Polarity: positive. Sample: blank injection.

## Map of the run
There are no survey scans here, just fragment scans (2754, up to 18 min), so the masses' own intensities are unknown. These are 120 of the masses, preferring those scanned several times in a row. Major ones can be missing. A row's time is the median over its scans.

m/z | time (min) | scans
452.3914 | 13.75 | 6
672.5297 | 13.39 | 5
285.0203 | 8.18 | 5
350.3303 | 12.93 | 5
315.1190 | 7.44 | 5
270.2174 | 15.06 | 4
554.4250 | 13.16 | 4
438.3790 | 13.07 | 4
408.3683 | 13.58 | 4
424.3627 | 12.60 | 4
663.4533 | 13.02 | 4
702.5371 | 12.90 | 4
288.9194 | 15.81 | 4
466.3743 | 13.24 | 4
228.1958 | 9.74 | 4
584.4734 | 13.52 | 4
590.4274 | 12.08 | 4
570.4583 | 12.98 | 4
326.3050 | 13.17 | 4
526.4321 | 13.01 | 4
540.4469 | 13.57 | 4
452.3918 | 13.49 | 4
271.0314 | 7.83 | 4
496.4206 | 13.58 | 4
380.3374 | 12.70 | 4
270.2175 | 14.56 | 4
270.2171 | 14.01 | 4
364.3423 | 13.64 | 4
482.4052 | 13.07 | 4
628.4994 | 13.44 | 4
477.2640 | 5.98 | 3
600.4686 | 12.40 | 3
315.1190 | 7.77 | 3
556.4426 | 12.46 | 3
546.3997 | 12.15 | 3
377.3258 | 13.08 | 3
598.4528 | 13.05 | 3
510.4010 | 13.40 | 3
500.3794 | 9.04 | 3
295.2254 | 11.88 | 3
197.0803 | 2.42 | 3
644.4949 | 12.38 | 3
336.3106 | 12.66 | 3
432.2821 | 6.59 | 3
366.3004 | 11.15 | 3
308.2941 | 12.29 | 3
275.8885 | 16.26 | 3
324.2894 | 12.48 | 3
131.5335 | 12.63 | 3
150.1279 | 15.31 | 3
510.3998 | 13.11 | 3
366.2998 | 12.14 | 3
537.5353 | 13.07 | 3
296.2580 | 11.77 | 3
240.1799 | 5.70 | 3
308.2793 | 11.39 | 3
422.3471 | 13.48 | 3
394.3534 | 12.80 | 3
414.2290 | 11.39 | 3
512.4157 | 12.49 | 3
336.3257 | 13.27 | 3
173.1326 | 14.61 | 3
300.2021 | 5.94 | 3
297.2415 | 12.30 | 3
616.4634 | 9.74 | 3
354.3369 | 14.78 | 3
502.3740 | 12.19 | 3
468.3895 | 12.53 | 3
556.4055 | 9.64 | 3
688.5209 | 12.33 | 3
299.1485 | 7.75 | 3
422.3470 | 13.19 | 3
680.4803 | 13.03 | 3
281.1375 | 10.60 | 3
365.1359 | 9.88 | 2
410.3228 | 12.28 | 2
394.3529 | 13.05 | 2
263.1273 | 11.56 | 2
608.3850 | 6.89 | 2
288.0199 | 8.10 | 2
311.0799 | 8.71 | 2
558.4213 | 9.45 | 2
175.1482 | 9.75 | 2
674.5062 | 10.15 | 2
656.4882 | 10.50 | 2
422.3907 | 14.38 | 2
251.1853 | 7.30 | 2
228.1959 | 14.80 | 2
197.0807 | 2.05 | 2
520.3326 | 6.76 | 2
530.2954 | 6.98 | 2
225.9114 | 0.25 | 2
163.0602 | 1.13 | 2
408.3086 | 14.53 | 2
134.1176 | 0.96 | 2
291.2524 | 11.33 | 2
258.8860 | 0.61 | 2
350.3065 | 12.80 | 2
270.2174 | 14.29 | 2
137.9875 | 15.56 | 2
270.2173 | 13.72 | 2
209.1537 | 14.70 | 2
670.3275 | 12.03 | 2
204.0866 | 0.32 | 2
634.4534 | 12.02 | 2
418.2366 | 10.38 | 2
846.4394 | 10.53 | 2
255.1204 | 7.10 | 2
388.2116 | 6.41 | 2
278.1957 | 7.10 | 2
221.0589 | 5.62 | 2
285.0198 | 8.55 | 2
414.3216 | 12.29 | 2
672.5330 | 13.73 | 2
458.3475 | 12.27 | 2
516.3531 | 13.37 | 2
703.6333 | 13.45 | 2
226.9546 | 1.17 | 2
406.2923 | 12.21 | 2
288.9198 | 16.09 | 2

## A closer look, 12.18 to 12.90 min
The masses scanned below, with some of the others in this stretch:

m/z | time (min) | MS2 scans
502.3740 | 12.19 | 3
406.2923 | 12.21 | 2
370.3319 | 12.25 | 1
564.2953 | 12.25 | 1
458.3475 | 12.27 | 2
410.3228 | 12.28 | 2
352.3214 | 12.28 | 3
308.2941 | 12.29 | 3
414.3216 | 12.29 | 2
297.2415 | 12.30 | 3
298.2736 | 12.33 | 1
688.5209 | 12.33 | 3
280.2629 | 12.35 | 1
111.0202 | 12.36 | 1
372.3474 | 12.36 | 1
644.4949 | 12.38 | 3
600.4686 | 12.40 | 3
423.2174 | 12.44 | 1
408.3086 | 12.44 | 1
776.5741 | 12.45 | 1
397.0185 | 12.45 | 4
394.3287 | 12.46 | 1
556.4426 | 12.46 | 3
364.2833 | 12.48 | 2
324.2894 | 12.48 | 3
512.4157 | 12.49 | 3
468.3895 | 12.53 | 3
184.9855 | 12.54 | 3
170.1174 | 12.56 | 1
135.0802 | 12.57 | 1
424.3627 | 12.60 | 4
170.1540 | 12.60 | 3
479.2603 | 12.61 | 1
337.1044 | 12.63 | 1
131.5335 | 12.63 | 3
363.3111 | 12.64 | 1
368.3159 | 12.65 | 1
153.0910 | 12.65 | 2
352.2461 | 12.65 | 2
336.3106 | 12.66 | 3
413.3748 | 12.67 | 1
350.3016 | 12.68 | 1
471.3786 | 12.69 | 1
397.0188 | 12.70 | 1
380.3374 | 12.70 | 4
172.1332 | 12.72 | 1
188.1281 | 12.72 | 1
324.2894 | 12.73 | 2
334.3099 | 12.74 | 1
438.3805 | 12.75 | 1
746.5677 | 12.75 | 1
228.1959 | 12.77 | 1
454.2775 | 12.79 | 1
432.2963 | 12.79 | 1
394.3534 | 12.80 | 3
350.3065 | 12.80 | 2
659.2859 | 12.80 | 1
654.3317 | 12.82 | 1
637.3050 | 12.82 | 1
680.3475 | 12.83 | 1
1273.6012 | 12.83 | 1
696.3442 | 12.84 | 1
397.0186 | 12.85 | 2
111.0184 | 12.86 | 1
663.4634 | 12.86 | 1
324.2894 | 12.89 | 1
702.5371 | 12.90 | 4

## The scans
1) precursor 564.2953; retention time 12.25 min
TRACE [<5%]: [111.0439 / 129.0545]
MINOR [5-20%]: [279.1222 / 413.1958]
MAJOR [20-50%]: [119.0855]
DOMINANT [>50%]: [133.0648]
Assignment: Best ion formula, uncertain: C33H42NO7+.
Peak formulas, by exact mass: 119.0855: C9H11+; 133.0648: C9H9O+; 279.1222: C15H19O5+; 413.1958: C24H29O6+

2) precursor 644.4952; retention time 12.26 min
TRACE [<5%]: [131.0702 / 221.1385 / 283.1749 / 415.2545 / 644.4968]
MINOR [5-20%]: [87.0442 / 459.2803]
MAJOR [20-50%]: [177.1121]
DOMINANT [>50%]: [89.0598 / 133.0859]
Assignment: Level 3: related to the [M+NH4]+ ion of Polidocanol, CCCCCCCCCCCCOCCOCCOCCOCCOCCOCCOCCOCCOCCO, with +C2H4O (+44.0262 Da). 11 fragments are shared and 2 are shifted. Likely C32H66O11, observed as [M+NH4]+. The link is tentative.
Peak formulas, by exact mass: 87.0442: C4H7O2+; 89.0598: C4H9O2+; 131.0702: C6H11O3+; 133.0859: C6H13O3+; 177.1121: C8H17O4+; 221.1385: C10H21O5+; 283.1749: C12H27O7+; 415.2545: C18H39O10+; 459.2803: C20H43O11+; 644.4968: precursor

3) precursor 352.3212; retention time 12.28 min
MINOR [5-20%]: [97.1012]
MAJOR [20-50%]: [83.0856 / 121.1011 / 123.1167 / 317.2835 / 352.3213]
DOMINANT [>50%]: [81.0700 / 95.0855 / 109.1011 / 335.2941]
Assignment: Composition C22H42NO2+; not identified further.
Peak formulas, by exact mass: 81.0700: C6H9+; 83.0856: C6H11+; 95.0855: C7H11+; 97.1012: C7H13+; 109.1011: C8H13+; 121.1011: C9H13+; 123.1167: C9H15+; 317.2835: C22H37O+ (H2O + NH3 lost); 335.2941: C22H39O2+ (NH3 lost); 352.3213: precursor

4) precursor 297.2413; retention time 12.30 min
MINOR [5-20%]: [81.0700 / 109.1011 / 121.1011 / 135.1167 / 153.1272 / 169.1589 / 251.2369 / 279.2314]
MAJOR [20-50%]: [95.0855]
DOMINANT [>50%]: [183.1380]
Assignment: Composition C18H33O3+; not identified further.
Peak formulas, by exact mass: 81.0700: C6H9+; 95.0855: C7H11+; 109.1011: C8H13+; 121.1011: C9H13+; 135.1167: C10H15+; 153.1272: C10H17O+; 169.1589: C11H21O+; 183.1380: C11H19O2+; 251.2369: C17H31O+ (CH2O2 lost); 279.2314: C18H31O2+ (H2O lost)

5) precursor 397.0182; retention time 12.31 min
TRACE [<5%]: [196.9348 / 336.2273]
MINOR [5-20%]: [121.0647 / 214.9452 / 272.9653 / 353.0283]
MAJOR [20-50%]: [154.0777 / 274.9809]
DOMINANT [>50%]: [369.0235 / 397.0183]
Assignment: Precursor loses CO to 369.0235, CO2 to 353.0283. No formula scored well. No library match.

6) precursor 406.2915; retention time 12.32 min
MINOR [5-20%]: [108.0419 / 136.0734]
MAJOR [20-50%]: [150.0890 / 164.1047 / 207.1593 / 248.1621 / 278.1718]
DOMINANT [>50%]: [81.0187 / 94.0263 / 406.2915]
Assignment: C22H41NNaO4+; most likely C22H41NO4 as [M+Na]+. No structure assigned.
Peak formulas, by exact mass: 94.0263: C3H5NNaO+; 108.0419: C4H7NNaO+; 136.0734: C6H11NNaO+; 150.0890: C7H13NNaO+; 164.1047: C8H15NNaO+; 207.1593: C10H23O4+; 248.1621: C13H23NNaO2+; 278.1718: C14H25NNaO3+; 406.2915: precursor

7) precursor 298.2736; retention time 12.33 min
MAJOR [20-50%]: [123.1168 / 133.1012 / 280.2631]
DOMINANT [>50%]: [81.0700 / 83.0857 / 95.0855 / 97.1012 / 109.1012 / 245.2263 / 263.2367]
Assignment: Composition C18H36NO2+; not identified further. Class: Fatty Acyls.
Peak formulas, by exact mass: 81.0700: C6H9+; 83.0857: C6H11+; 95.0855: C7H11+; 97.1012: C7H13+; 109.1012: C8H13+; 123.1168: C9H15+; 133.1012: C10H13+; 245.2263: C18H29+ (2 H2O + NH3 lost); 263.2367: C18H31O+ (H2O + NH3 lost); 280.2631: C18H34NO+ (H2O lost)

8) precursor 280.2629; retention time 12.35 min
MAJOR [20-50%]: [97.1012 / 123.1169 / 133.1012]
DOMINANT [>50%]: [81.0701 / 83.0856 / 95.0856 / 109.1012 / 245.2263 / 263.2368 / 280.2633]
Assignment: Composition C18H34NO+; not identified further. Class: Fatty Acyls.
Peak formulas, by exact mass: 81.0701: C6H9+; 83.0856: C6H11+; 95.0856: C7H11+; 97.1012: C7H13+; 109.1012: C8H13+; 123.1169: C9H15+; 133.1012: C10H13+; 245.2263: C18H29+ (H2O + NH3 lost); 263.2368: C18H31O+ (NH3 lost); 280.2633: precursor

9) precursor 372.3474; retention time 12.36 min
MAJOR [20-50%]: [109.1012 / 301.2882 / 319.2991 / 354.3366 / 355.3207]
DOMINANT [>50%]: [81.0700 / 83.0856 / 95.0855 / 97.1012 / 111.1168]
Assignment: Composition C22H46NO3+; not identified further.
Peak formulas, by exact mass: 81.0700: C6H9+; 83.0856: C6H11+; 95.0855: C7H11+; 97.1012: C7H13+; 109.1012: C8H13+; 111.1168: C8H15+; 301.2882: C22H37+; 319.2991: C22H39O+ (2 H2O + NH3 lost); 354.3366: C22H44NO2+ (H2O lost); 355.3207: C22H43O3+ (NH3 lost)

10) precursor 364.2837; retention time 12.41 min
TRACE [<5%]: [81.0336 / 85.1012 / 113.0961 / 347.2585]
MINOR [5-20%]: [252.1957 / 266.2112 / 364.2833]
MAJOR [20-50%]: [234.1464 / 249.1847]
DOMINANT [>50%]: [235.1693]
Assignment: Best ion formula, uncertain: C22H38NO3+.
Peak formulas, by exact mass: 235.1693: C15H23O2+; 249.1847: C16H25O2+; 252.1957: C15H26NO2+; 266.2112: C16H28NO2+ (C6H10O lost); 364.2833: precursor

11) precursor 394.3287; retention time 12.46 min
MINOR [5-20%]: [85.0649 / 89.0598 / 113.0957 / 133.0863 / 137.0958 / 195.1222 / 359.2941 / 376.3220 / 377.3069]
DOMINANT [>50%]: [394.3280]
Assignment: Best ion formula, uncertain: C22H45NNaO3+. Another ion of the same compound would help confirm this.
Peak formulas, by exact mass: 85.0649: C5H9O+; 113.0957: C7H13O+; 137.0958: C9H13O+; 394.3280: precursor

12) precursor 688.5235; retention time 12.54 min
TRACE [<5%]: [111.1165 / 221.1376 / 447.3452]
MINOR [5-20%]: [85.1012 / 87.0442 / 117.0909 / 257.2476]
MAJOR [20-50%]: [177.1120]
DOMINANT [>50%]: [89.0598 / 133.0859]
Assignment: C34H74NO12+; most likely C34H70O12 as [M+NH4]+. No structure assigned. Class: Organooxygen compounds.
Chance of each structure for C34H70O12 [M+NH4]+: CCCCCCCCCCCCOCCOCCOCCOCCOCCOCCOCCOCCOCCOCCOCCO 0.46; CCCCCCCCCCOCC(C)OCC(C)OCCOCCOCCOCCOCCOCCOCCOCCOCCO (in silico) 0.06; not listed 0.48
Peak formulas, by exact mass: 85.1012: C6H13+; 87.0442: C4H7O2+; 89.0598: C4H9O2+; 117.0909: C6H13O2+; 133.0859: C6H13O3+; 177.1120: C8H17O4+; 257.2476: C16H33O2+

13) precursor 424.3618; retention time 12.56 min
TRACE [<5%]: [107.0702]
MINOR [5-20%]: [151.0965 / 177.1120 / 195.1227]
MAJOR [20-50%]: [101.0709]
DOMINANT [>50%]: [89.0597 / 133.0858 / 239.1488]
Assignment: Likely Laureth-5, CCCCCCCCCCCCOCCOCCOCCOCCOCCO or a close isomer (C22H46O6, [M+NH4]+). Class: Organooxygen compounds.
Chance of each structure for C22H46O6 [M+NH4]+: Laureth-5, CCCCCCCCCCCCOCCOCCOCCOCCOCCO 0.48; CCCCCCCCCCC(C)OCCOCCOCCOCCOCCO 0.17; CCCCCCCCCC(CC)OCCOCCOCCOCCOCCO 0.09; CCCCCCCC(CCCC)OCCOCCOCCOCCOCCO 0.04; not listed 0.22
Peak formulas, by exact mass: 151.0965: C6H15O4+; 195.1227: C8H19O5+; 239.1488: C10H23O6+

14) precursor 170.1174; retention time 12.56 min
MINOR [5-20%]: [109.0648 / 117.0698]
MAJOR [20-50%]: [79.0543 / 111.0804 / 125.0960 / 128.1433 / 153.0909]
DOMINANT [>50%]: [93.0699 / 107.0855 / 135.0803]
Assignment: Composition C9H16NO2+; not identified further.
Peak formulas, by exact mass: 79.0543: C6H7+ (C3H9NO2 lost); 93.0699: C7H9+ (C2H7NO2 lost); 107.0855: C8H11+ (CH5NO2 lost); 109.0648: C7H9O+ (C2H7NO lost); 111.0804: C7H11O+ (C2H5NO lost); 117.0698: C9H9+ (2 H2O + NH3 lost); 125.0960: C8H13O+ (CH3NO lost); 135.0803: C9H11O+ (H2O + NH3 lost); 153.0909: C9H13O2+ (NH3 lost)

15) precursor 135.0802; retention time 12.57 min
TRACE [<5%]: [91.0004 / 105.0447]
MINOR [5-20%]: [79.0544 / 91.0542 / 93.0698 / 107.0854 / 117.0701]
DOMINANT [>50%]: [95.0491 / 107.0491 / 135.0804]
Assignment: Composition C9H11O+; not identified further. Class: Phenol ethers.
Peak formulas, by exact mass: 79.0544: C6H7+ (C3H4O lost); 91.0542: C7H7+ (C2H4O lost); 93.0698: C7H9+ (C2H2O lost); 95.0491: C6H7O+ (C3H4 lost); 107.0491: C7H7O+ (C2H4 lost); 107.0854: C8H11+ (CO lost); 117.0701: C9H9+ (H2O lost); 135.0804: precursor

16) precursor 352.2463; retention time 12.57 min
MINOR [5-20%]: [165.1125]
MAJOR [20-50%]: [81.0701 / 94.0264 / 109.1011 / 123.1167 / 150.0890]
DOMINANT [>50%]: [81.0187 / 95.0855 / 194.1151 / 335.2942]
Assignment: No formula scored well. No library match.

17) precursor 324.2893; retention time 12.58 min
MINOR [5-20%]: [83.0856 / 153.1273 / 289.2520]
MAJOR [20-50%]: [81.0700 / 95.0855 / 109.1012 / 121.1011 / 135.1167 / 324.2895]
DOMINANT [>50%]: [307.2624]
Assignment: Composition C20H38NO2+; not identified further.
Peak formulas, by exact mass: 81.0700: C6H9+; 83.0856: C6H11+; 95.0855: C7H11+; 109.1012: C8H13+; 121.1011: C9H13+; 135.1167: C10H15+; 153.1273: C10H17O+; 289.2520: C20H33O+ (H2O + NH3 lost); 307.2624: C20H35O2+ (NH3 lost); 324.2895: precursor

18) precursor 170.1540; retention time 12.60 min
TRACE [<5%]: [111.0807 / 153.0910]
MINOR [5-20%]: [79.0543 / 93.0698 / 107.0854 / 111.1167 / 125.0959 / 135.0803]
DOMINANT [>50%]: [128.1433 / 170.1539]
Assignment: C10H20NO+; most likely C10H19NO as [M+H]+. No structure assigned.
Peak formulas, by exact mass: 79.0543: C6H7+; 93.0698: C7H9+; 107.0854: C8H11+; 111.0807: C7H11O+ (C3H9N lost); 111.1167: C8H15+ (C2H5NO lost); 125.0959: C8H13O+ (C2H7N lost); 128.1433: C8H18N+ (C2H2O lost); 170.1539: precursor

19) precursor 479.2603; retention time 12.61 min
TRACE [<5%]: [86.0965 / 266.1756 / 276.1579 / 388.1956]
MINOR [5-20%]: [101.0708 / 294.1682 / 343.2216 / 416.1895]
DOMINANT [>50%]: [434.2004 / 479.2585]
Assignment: Candidate ion formulas, none certain: C21H39N2O10+, score 0.22. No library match.

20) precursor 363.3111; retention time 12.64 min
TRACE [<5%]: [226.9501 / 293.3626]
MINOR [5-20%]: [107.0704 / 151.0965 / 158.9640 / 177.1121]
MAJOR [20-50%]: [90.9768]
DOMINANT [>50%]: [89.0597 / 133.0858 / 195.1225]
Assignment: C20H43O5+; most likely C20H42O5 as [M+H]+. No structure assigned. Class: Organooxygen compounds.
Peak formulas, by exact mass: 107.0704: C4H11O3+; 151.0965: C6H15O4+; 195.1225: C8H19O5+

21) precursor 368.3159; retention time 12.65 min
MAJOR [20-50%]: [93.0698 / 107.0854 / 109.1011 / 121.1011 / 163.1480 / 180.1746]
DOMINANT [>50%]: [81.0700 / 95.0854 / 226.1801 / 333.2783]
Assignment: C22H42NO3+; most likely C22H41NO3 as [M+H]+. No structure assigned.
Peak formulas, by exact mass: 81.0700: C6H9+; 93.0698: C7H9+; 95.0854: C7H11+; 107.0854: C8H11+; 109.1011: C8H13+; 121.1011: C9H13+; 163.1480: C12H19+; 180.1746: C12H22N+; 226.1801: C13H24NO2+; 333.2783: C22H37O2+ (H2O + NH3 lost)

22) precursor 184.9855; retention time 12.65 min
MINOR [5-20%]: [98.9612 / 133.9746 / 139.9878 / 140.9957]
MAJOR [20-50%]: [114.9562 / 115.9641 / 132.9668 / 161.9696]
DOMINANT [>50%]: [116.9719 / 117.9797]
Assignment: Reads as inorganic or metal-containing ion.

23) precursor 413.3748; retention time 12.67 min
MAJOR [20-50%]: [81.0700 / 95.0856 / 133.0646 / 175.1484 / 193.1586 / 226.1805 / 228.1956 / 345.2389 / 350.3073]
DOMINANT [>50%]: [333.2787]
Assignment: Candidate ion formulas, none certain: C24H49N2O3+, score 0.15. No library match.

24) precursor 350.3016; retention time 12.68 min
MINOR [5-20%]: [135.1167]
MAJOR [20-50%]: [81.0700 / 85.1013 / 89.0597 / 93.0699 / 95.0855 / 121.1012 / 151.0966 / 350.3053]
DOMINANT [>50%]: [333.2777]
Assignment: No formula scored well. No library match.

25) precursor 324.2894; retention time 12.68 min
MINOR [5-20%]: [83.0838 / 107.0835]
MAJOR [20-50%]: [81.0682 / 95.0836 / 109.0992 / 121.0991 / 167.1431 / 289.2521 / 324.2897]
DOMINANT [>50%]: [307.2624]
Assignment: Best ion formula, uncertain: C20H38NO2+. Another ion of the same compound would help confirm this.

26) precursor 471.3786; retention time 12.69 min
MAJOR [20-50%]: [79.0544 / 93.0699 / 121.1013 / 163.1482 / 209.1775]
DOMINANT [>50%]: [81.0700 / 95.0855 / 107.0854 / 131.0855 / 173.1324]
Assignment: Candidate ion formulas, none certain: C26H51N2O5+, score 0.66. Under C26H51N2O5+: assigned ions: 173.1324 C13H17+, 163.1482 C12H19+, 131.0855 C10H11+, 121.1013 C9H13+, 107.0854 C8H11+, 95.0855 C7H11+, 93.0699 C7H9+, 81.0700 C6H9+, 79.0544 C6H7+. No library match.

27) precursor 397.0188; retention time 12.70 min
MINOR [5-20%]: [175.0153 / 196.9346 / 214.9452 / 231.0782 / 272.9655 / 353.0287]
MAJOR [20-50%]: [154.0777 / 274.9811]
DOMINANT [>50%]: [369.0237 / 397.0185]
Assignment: Precursor loses CO to 369.0237, CO2 to 353.0287. No formula scored well. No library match.

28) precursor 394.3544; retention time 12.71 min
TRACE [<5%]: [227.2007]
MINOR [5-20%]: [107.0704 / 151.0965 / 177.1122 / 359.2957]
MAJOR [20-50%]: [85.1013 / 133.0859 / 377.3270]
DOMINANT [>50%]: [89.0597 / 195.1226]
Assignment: C21H48NO5+; most likely C21H44O5 as [M+NH4]+. No structure assigned. Class: Organooxygen compounds.
Chance of each structure for C21H44O5 [M+NH4]+: 2-[2-[2-(2-tridecoxyethoxy)ethoxy]ethoxy]ethanol, CCCCCCCCCCCCCOCCOCCOCCOCCO 0.13; 2-[2-[2-(2-tridecan-7-yloxyethoxy)ethoxy]ethoxy]ethanol, CCCCCCC(CCCCCC)OCCOCCOCCOCCO 0.06; CCCCCCCCCCCC(C)OCCOCCOCCOCCO (in silico) 0.04; not listed 0.77
Peak formulas, by exact mass: 85.1013: C6H13+; 107.0704: C4H11O3+; 151.0965: C6H15O4+; 195.1226: C8H19O5+; 377.3270: C21H45O5+ (NH3 lost)

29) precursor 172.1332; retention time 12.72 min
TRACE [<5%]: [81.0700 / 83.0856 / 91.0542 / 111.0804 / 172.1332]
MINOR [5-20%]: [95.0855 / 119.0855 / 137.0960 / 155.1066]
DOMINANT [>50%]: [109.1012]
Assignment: C9H18NO2+; most likely C9H14O2 as [M+NH4]+. No structure assigned.
Peak formulas, by exact mass: 81.0700: C6H9+ (C3H9NO2 lost); 83.0856: C6H11+ (C3H7NO2 lost); 95.0855: C7H11+ (C2H7NO2 lost); 109.1012: C8H13+ (CH5NO2 lost); 119.0855: C9H11+ (2 H2O + NH3 lost); 137.0960: C9H13O+ (H2O + NH3 lost); 155.1066: C9H15O2+ (NH3 lost); 172.1332: precursor

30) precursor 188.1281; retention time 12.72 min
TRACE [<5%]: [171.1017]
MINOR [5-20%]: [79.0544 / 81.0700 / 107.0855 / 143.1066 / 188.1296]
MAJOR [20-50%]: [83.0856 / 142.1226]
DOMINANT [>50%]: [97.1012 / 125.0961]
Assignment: C9H18NO3+; most likely C9H17NO3 as [M+H]+. No structure assigned.
Peak formulas, by exact mass: 79.0544: C6H7+; 81.0700: C6H9+; 83.0856: C6H11+; 97.1012: C7H13+ (C2H5NO3 lost); 107.0855: C8H11+; 125.0961: C8H13O+ (CH5NO2 lost); 142.1226: C8H16NO+ (CH2O2 lost); 143.1066: C8H15O2+ (CH3NO lost); 171.1017: C9H15O3+ (NH3 lost); 188.1296: precursor

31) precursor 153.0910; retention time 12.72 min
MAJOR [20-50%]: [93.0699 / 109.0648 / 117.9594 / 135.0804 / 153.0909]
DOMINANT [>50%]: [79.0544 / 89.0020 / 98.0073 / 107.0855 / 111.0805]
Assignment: Composition C9H13O2+; not identified further.
Peak formulas, by exact mass: 79.0544: C6H7+ (C3H6O2 lost); 93.0699: C7H9+ (C2H4O2 lost); 107.0855: C8H11+ (CH2O2 lost); 109.0648: C7H9O+ (C2H4O lost); 111.0805: C7H11O+ (C2H2O lost); 135.0804: C9H11O+ (H2O lost); 153.0909: precursor

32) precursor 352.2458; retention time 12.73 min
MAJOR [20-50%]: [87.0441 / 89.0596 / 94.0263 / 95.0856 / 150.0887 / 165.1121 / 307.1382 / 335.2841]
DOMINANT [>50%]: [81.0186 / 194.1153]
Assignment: Best ion formula, uncertain: C18H35NNaO4+.
Peak formulas, by exact mass: 87.0441: C4H7O2+; 94.0263: C3H5NNaO+; 95.0856: C7H11+; 150.0887: C7H13NNaO+; 165.1121: C7H17O4+; 194.1153: C9H17NNaO2+

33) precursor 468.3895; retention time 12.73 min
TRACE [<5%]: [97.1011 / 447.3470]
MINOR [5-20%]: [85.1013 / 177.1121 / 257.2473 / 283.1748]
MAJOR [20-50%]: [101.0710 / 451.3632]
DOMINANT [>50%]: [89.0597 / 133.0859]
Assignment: C24H54NO7+; most likely C24H50O7 as [M+NH4]+. No structure assigned. Class: Organooxygen compounds.
Chance of each structure for C24H50O7 [M+NH4]+: Hexaethylene glycol monododecyl ether, CCCCCCCCCCCCOCCOCCOCCOCCOCCOCCO 0.38; CCCCCCCCCCC(C)OCCOCCOCCOCCOCCOCCO (in silico) 0.05; not listed 0.57
Peak formulas, by exact mass: 85.1013: C6H13+; 257.2473: C16H33O2+; 283.1748: C12H27O7+; 451.3632: C24H51O7+ (NH3 lost)

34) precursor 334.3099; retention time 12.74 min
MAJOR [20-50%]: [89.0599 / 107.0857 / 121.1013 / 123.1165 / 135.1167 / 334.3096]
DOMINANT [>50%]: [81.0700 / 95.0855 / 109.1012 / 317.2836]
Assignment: Best ion formula, uncertain: C22H40NO+.
Peak formulas, by exact mass: 81.0700: C6H9+; 95.0855: C7H11+; 107.0857: C8H11+; 109.1012: C8H13+; 121.1013: C9H13+; 123.1165: C9H15+; 135.1167: C10H15+; 317.2836: C22H37O+ (NH3 lost); 334.3096: precursor

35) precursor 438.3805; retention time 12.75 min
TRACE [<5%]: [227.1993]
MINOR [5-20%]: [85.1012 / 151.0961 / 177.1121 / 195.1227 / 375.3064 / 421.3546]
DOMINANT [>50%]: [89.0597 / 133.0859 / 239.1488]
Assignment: C23H52NO6+; most likely C23H48O6 as [M+NH4]+. No structure assigned. Class: Organooxygen compounds.
Peak formulas, by exact mass: 85.1012: C6H13+; 151.0961: C6H15O4+; 195.1227: C8H19O5+; 239.1488: C10H23O6+; 421.3546: C23H49O6+ (NH3 lost)

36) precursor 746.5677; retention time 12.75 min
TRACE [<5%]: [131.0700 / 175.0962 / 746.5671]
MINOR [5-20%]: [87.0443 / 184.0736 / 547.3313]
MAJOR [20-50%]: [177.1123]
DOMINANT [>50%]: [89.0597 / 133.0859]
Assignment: Best ion formula, uncertain: C37H80NO13+. Class: Organooxygen compounds.
Chance of each structure for C37H76O13 [M+NH4]+: CCCCCCCCCCCCCOCCOCCOCCOCCOCCOCCOCCOCCOCCOCCOCCOCCO 0.16; CCCCCCCCCCCC(C)OCCOCCOCCOCCOCCOCCOCCOCCOCCOCCOCCOCCO (in silico) 0.06; not listed 0.78
Peak formulas, by exact mass: 87.0443: C4H7O2+; 89.0597: C4H9O2+; 133.0859: C6H13O3+; 177.1123: C8H17O4+; 547.3313: C24H51O13+; 746.5671: precursor

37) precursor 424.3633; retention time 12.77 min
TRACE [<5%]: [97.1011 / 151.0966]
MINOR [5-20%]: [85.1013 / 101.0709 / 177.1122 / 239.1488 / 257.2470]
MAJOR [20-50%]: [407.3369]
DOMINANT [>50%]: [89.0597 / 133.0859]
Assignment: Likely Laureth-5, CCCCCCCCCCCCOCCOCCOCCOCCOCCO or a close isomer (C22H46O6, [M+NH4]+). Class: Organooxygen compounds.
Peak formulas, by exact mass: 85.1013: C6H13+; 239.1488: C10H23O6+; 407.3369: C22H47O6+ (NH3 lost)

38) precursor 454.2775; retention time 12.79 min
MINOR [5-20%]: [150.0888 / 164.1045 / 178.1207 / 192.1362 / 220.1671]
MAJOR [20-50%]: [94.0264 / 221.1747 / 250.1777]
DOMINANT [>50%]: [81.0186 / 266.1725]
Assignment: Best ion formula, uncertain: C22H41NNaO7+.
Peak formulas, by exact mass: 94.0264: C3H5NNaO+; 150.0888: C7H13NNaO+; 164.1045: C8H15NNaO+; 178.1207: C9H17NNaO+; 192.1362: C10H19NNaO+; 220.1671: C12H23NNaO+; 221.1747: C11H25O4+; 250.1777: C13H25NNaO2+; 266.1725: C13H25NNaO3+

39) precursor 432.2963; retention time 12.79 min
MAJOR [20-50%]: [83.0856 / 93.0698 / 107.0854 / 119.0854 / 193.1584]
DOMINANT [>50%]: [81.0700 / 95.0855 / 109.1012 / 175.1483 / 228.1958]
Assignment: Candidate ion formulas, none certain: C22H42NO7+, score 0.54. Under C22H42NO7+: assigned product ions: 228.1958 C13H26NO2+, 193.1584 C13H21O+, 175.1483 C13H19+, 119.0854 C9H11+, 109.1012 C8H13+, 107.0854 C8H11+, 95.0855 C7H11+, 93.0698 C7H9+, 83.0856 C6H11+, 81.0700 C6H9+. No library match.

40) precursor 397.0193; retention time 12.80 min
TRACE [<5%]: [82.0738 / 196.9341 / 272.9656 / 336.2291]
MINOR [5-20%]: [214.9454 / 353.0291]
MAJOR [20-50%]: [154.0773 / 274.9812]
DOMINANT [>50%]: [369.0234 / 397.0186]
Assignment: Precursor loses CO to 369.0234, CO2 to 353.0291. No formula scored well. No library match.

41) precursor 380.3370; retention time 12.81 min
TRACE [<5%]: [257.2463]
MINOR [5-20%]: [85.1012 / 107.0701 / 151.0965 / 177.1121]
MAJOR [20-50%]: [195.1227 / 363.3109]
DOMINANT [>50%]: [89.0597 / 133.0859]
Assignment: Elutes with scan 20, and together they fit one molecule, C20H42O5, as [M+H]+ there and [M+NH4]+ here. Likely 3,6,9,12-Tetraoxatetracosan-1-ol, CCCCCCCCCCCCOCCOCCOCCOCCO or a close isomer (C20H42O5, [M+NH4]+). Class: Organooxygen compounds.
Peak formulas, by exact mass: 85.1012: C6H13+; 107.0701: C4H11O3+; 151.0965: C6H15O4+; 195.1227: C8H19O5+; 363.3109: C20H43O5+ (NH3 lost)

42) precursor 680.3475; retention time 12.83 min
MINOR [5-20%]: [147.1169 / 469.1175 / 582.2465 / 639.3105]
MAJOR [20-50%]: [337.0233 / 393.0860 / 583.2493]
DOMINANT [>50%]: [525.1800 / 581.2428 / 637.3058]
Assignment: Level 4: C37H42FN9O3 | [M+H]+.
Peak formulas, by exact mass: 147.1169: C11H15+; 469.1175: C23H14FN8O3+; 525.1800: C27H22FN8O3+; 581.2428: C31H30FN8O3+ (C6H13N lost); 637.3058: C35H38FN8O3+ (C2H5N lost)

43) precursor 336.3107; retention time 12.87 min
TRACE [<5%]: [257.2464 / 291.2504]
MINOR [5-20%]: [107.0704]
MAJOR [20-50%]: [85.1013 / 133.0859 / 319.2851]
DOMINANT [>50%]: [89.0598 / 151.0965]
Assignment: Likely Triethylene Glycol Monododecyl Ether, CCCCCCCCCCCCOCCOCCOCCO or a close isomer (C18H38O4, [M+NH4]+). Class: Organooxygen compounds.
Peak formulas, by exact mass: 85.1013: C6H13+; 107.0704: C4H11O3+; 151.0965: C6H15O4+; 319.2851: C18H39O4+ (NH3 lost)

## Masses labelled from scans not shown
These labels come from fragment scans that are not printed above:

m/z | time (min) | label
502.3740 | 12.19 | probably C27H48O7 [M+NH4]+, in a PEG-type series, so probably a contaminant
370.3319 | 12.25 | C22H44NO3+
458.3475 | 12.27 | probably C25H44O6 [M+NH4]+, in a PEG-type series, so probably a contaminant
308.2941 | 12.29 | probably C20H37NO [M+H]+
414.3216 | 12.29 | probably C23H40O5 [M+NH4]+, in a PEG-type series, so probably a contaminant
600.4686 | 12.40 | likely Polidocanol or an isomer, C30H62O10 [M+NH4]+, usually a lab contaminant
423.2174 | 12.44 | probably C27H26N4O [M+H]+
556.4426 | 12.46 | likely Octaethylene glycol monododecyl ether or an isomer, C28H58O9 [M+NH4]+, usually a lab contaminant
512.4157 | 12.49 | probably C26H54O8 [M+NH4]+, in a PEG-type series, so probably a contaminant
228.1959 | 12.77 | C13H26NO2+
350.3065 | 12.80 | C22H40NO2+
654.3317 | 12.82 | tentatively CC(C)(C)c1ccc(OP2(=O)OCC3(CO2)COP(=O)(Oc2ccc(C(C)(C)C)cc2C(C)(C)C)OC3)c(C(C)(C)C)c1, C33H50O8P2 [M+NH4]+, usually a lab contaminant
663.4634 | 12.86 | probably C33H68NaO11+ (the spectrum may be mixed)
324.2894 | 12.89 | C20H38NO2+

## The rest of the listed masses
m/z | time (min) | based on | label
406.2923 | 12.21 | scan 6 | probably C22H41NO4 [M+Na]+
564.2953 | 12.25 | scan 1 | tentatively C33H42NO7+
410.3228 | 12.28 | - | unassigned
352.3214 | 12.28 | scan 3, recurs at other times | C22H42NO2+ (perhaps background, or a peak's tail)
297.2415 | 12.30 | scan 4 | C18H33O3+
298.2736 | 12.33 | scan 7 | C18H36NO2+
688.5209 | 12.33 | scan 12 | probably C34H70O12 [M+NH4]+, in a PEG-type series, so probably a contaminant
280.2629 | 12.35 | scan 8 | C18H34NO+
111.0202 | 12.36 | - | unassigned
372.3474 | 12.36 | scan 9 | C22H46NO3+
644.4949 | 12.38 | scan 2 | probably C32H66O11 [M+NH4]+, in a PEG-type series, so probably a contaminant
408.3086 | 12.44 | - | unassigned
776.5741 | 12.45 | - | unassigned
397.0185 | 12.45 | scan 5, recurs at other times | unassigned (perhaps background, or a peak's tail)
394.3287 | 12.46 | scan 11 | tentatively C22H45NNaO3+
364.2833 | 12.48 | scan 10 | tentatively C22H38NO3+
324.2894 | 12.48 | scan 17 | C20H38NO2+
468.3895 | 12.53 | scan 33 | probably C24H50O7 [M+NH4]+, in a PEG-type series, so probably a contaminant
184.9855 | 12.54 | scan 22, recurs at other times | probably an inorganic or metal-containing ion (perhaps background, or a peak's tail)
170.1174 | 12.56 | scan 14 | C9H16NO2+
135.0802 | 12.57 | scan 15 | C9H11O+
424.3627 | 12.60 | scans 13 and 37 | likely Laureth-5 or an isomer, C22H46O6 [M+NH4]+, usually a lab contaminant
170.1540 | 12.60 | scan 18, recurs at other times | probably C10H19NO [M+H]+ (perhaps background, or a peak's tail)
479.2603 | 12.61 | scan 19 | unassigned
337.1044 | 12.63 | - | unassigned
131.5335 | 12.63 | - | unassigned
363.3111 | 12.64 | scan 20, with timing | probably [M+H]+ of the molecule that gives 380.3374 (likely 3,6,9,12-Tetraoxatetracosan-1-ol or an isomer), usually a lab contaminant
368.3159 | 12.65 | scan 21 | probably C22H41NO3 [M+H]+
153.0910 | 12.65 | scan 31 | C9H13O2+
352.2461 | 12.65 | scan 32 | tentatively C18H35NNaO4+
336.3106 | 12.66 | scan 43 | likely Triethylene Glycol Monododecyl Ether or an isomer, C18H38O4 [M+NH4]+, usually a lab contaminant
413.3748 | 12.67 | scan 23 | unassigned
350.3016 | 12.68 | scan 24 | unassigned
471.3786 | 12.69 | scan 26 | unassigned
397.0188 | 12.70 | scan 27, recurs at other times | unassigned (perhaps background, or a peak's tail)
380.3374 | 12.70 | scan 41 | likely 3,6,9,12-Tetraoxatetracosan-1-ol or an isomer, C20H42O5 [M+NH4]+, usually a lab contaminant
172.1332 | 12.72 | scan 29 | probably C9H14O2 [M+NH4]+
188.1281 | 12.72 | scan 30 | probably C9H17NO3 [M+H]+
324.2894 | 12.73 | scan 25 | tentatively C20H38NO2+
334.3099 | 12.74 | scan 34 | tentatively C22H40NO+
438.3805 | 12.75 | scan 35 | probably C23H48O6 [M+NH4]+, in a PEG-type series, so probably a contaminant
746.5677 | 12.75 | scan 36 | tentatively C37H80NO13+
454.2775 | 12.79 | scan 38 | tentatively C22H41NNaO7+
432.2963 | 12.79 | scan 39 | unassigned
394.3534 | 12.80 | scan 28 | probably C21H44O5 [M+NH4]+, in a PEG-type series, so probably a contaminant
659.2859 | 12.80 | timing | probably [M+Na]+ of the molecule that gives 654.3317 (C33H50O8P2), usually a lab contaminant
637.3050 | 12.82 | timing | probably [M+H]+ of the molecule that gives 654.3317 (C33H50O8P2), usually a lab contaminant
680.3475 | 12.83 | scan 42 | probably C37H42FN9O3 [M+H]+
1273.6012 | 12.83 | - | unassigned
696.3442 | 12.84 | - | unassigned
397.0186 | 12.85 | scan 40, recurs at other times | unassigned (perhaps background, or a peak's tail)
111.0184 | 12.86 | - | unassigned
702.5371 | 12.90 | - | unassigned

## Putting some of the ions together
- At 12.70 min, 2 masses probably come from one molecule, likely 3,6,9,12-Tetraoxatetracosan-1-ol or an isomer (C20H42O5), usually a lab contaminant: 380.3374 [M+NH4]+ and 363.3111 [M+H]+.
- At 12.82 min, 3 masses probably come from one molecule, tentatively CC(C)(C)c1ccc(OP2(=O)OCC3(CO2)COP(=O)(Oc2ccc(C(C)(C)C)cc2C(C)(C)C)OC3)c(C(C)(C)C)c1 (C33H50O8P2), usually a lab contaminant: 654.3317 [M+NH4]+, 637.3050 [M+H]+ and 659.2859 [M+Na]+.